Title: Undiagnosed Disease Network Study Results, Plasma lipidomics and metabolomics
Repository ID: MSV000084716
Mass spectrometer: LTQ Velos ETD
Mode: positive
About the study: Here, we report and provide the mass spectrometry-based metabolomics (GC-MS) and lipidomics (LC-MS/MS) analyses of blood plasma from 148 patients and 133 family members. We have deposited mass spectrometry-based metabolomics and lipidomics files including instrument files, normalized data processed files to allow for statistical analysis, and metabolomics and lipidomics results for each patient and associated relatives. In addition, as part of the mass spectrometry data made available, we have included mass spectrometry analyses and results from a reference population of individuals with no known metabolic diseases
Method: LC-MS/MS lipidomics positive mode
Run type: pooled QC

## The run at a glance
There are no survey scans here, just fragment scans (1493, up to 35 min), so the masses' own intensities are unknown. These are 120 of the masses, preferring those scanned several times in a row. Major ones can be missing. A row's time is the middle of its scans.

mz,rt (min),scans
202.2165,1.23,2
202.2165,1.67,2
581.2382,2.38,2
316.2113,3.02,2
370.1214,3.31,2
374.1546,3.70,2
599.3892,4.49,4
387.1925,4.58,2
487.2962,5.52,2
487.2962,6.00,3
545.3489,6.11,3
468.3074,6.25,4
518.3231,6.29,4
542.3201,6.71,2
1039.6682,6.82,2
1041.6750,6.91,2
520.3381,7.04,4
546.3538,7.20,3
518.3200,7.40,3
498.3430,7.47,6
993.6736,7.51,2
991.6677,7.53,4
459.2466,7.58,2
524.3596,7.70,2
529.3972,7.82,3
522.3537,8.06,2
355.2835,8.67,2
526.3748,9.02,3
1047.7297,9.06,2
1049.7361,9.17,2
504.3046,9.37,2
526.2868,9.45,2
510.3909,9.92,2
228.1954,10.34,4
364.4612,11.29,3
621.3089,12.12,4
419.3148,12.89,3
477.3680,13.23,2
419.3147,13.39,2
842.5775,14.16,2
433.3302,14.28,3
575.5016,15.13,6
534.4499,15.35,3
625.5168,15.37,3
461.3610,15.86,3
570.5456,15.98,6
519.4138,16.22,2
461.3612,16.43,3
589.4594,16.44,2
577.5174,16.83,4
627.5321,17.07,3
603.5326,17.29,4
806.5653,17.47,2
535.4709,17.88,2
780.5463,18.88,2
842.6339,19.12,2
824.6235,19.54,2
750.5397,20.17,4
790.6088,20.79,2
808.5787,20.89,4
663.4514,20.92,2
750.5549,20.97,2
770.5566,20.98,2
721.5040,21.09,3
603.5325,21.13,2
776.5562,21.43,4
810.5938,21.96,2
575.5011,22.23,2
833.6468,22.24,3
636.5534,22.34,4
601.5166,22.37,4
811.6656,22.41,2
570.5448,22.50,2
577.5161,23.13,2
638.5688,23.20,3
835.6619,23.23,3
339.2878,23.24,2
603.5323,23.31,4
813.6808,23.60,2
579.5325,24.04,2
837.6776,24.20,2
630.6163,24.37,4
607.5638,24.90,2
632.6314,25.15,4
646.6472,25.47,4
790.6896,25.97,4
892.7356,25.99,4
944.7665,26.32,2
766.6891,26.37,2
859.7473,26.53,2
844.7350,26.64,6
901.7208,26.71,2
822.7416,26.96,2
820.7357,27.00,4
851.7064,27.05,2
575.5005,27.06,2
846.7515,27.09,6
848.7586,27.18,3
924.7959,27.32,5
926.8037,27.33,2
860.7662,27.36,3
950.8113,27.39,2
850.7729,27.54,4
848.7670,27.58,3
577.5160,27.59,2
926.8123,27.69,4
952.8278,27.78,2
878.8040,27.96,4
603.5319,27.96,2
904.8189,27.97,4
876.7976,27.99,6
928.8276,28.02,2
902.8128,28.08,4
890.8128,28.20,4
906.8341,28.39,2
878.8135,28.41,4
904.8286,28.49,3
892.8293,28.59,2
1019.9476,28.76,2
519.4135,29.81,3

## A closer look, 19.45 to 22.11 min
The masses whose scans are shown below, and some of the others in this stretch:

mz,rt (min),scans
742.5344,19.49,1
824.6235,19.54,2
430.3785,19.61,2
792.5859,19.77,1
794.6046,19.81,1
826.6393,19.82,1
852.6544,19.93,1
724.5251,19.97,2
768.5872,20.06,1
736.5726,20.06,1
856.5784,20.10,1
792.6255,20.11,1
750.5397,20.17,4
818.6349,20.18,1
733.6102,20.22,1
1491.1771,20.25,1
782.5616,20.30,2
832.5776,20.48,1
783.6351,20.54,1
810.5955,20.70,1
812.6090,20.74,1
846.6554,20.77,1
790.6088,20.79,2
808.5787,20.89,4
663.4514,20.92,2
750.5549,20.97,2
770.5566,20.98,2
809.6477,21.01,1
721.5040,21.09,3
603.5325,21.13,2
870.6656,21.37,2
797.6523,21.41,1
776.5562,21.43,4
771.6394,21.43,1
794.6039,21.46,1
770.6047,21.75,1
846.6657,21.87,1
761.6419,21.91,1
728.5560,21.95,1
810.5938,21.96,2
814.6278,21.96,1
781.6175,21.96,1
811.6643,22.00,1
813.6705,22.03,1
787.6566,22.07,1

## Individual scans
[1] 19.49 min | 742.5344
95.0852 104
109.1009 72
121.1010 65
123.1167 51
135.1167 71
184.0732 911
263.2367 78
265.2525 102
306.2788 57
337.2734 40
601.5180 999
Ion formula C41H77NO8P+; adduct and structure open. Confidence 1.00. Class: Glycerophospholipids.

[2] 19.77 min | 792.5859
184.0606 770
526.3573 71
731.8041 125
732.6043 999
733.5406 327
Tentative composition C46H83NO7P+. Confidence 0.81.

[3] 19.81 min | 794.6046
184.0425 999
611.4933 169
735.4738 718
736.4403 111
Likely formula C46H84NO7P ([M+H]+, ion C46H85NO7P+). Confidence 0.88. Class: Glycerophospholipids. A better scan would help confirm this.

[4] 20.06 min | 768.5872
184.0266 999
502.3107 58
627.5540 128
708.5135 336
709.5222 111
Tentative composition C44H83NO7P+. A better scan would help confirm this.

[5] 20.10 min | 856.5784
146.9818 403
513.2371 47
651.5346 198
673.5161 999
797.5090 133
Assigned product ions: 797.5090 C45H75NaO8P+, 146.9818 C2H5NaO4P+. A weak lead: PC 40:6, C48H84NO8P, [M+Na]+. Confidence 0.61.

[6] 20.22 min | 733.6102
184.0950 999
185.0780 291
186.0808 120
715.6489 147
Tentative composition C41H84N2O6P+. What was isolated is the M+2 isotope of that ion.

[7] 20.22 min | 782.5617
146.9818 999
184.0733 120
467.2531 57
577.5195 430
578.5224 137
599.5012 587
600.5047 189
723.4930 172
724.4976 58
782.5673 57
Lipid PC 34:1 (C42H82NO8P, [M+Na]+); chains and positions are not fixed. Confidence 0.96.

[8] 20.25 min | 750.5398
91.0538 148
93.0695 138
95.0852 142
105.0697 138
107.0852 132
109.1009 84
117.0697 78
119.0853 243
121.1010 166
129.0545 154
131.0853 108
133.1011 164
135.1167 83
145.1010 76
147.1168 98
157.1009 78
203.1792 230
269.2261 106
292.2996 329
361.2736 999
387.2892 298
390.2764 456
Fragments: 390.2764 C20H41NO4P+, 387.2892 C25H39O3+, 361.2736 C23H37O3+, 292.2996 C20H38N+. Ion formula C43H77NO7P+; adduct and structure open. Confidence 1.00. Class: Glycerophospholipids.

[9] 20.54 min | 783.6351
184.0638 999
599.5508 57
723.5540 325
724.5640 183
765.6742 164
Probably SM 40:3;O2, C45H87N2O6P, as [M+H]+. A better scan would help confirm this. Confidence 0.78.

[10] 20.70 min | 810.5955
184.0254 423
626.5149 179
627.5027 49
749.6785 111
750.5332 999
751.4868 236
Tentative composition C46H85NO8P+. A better scan would help confirm this. Much of the strong signal is not assigned to this ion.

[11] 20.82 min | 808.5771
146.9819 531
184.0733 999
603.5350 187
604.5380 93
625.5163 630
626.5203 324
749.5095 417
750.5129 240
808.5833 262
Tentative composition C44H84NNaO8P+. A better scan would help confirm this. Confidence 0.65.

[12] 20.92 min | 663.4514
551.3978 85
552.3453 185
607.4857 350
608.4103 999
[M+H]+ of C42H63O4P, probably Tris(2,4-di-tert-butylphenyl)phosphate, CC(C)(C)c1ccc(OP(=O)(Oc2ccc(C(C)(C)C)cc2C(C)(C)C)Oc2ccc(C(C)(C)C)cc2C(C)(C)C)c(C(C)(C)C)c1. Confidence 0.78. Class: Organic phosphoric acids and derivatives. A better scan would help confirm this.
Ranked candidates for C42H63O4P [M+H]+: Tris(2,4-di-tert-butylphenyl)phosphate, CC(C)(C)c1ccc(OP(=O)(Oc2ccc(C(C)(C)C)cc2C(C)(C)C)Oc2ccc(C(C)(C)C)cc2C(C)(C)C)c(C(C)(C)C)c1 0.78; not listed 0.22

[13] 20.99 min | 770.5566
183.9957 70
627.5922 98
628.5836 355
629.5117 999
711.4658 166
A weak lead: PA 40:5, C43H75O8P, [M+NH4]+. What was isolated is the M+2 isotope of that ion. Confidence 0.60.

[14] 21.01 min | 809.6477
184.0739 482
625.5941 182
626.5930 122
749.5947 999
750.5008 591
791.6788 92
A weak lead: SM 42:4;O2, C47H89N2O6P, [M+H]+. A better scan would help confirm this. Confidence 0.63.

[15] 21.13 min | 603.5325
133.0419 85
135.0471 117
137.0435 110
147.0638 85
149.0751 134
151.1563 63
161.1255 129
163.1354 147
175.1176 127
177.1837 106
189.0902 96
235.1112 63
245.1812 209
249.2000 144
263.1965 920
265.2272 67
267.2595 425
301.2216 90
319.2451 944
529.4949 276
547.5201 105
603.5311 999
Ion formula C39H71O4+; adduct and structure open. A better scan would help confirm this. Much of the strong signal is not assigned to this ion.

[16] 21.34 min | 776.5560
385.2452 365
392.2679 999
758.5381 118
Tentative composition C45H79NO7P+. A better scan would help confirm this. Confidence 0.70.

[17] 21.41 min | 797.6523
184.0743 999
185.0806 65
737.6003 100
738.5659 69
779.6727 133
Tentative composition C46H90N2O6P+. A better scan would help confirm this.

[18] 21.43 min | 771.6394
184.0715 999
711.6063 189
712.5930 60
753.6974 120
Tentative composition C44H88N2O6P+. A better scan would help confirm this.

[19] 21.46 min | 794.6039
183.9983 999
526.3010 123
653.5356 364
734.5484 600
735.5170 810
Ion formula C46H85NO7P+; adduct and structure open. A better scan would help confirm this.

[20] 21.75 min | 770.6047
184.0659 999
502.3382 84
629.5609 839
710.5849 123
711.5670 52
Peaks explained: 711.5670 C42H80O6P+, 710.5849 C42H81NO5P+, 629.5609 C38H78O4P+. Tentative composition C44H85NO7P+.

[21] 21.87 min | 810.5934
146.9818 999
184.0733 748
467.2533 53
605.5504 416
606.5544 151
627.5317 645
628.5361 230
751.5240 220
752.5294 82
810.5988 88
Tentative composition C44H86NNaO8P+. A better scan would help confirm this. Confidence 0.85.

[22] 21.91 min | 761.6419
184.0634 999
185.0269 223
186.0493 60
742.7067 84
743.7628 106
Tentative composition C43H88N2O6P+. What was isolated is the M+2 isotope of that ion.

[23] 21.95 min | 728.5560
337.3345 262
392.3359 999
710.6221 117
Tentative composition C41H79NO7P+. A better scan would help confirm this.

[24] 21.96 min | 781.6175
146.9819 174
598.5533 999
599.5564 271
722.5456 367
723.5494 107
Likely formula C43H87N2O6P ([M+Na]+, ion C43H87N2NaO6P+). Confidence 0.90. Class: Sphingolipids.

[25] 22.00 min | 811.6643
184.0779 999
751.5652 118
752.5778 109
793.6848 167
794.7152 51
Tentative composition C47H92N2O6P+. Much of the strong signal is not assigned to this ion.

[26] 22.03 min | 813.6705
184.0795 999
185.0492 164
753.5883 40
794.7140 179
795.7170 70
Tentative composition C47H92N2O6P+. What was isolated is the M+2 isotope of that ion.

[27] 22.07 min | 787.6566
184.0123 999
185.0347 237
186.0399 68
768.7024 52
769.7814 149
A weak lead: SM 40:2;O2, C45H89N2O6P, [M+H]+. What was isolated is the M+2 isotope of that ion. Confidence 0.53.

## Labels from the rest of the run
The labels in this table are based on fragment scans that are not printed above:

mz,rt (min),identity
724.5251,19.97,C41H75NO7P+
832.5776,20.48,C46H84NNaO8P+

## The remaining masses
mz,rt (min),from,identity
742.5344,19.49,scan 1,C41H77NO8P+
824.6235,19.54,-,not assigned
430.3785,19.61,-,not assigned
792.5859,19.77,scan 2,tentatively C46H83NO7P+
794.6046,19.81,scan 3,probably C46H84NO7P [M+H]+
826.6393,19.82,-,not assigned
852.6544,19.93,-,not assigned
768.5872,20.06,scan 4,tentatively C44H83NO7P+
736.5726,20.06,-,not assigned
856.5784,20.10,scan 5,"tentatively PC 40:6, C48H84NO8P [M+Na]+"
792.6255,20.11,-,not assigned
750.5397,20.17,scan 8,C43H77NO7P+
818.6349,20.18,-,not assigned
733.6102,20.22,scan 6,perhaps an isotope peak of C41H84N2O6P+
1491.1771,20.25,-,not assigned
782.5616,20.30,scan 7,"PC 34:1, C42H82NO8P [M+Na]+"
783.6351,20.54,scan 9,"likely SM 40:3;O2, C45H87N2O6P [M+H]+"
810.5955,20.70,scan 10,tentatively C46H85NO8P+ (the spectrum may be mixed)
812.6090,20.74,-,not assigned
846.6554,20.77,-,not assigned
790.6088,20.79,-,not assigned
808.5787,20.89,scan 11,tentatively C44H84NNaO8P+
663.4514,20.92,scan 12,"likely Tris(2,4-di-tert-butylphenyl)phosphate, C42H63O4P [M+H]+, usually a lab contaminant"
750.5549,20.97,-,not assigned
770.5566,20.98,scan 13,perhaps an isotope peak of C43H79NO8P+
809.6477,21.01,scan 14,"tentatively SM 42:4;O2, C47H89N2O6P [M+H]+"
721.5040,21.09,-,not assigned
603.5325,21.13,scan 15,probably C39H71O4+ (the spectrum may be mixed)
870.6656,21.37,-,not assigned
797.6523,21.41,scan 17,tentatively C46H90N2O6P+
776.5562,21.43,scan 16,tentatively C45H79NO7P+
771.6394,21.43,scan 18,tentatively C44H88N2O6P+
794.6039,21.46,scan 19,probably C46H85NO7P+
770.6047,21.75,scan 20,tentatively C44H85NO7P+
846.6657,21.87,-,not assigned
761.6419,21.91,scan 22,perhaps an isotope peak of C43H88N2O6P+
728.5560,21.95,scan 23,tentatively C41H79NO7P+
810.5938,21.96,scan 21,tentatively C44H86NNaO8P+
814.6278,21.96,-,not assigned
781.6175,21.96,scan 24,probably C43H87N2O6P [M+Na]+
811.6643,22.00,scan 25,tentatively C47H92N2O6P+ (the spectrum may be mixed)
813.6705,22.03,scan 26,perhaps an isotope peak of C47H92N2O6P+
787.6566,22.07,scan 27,perhaps an isotope peak of C45H90N2O6P+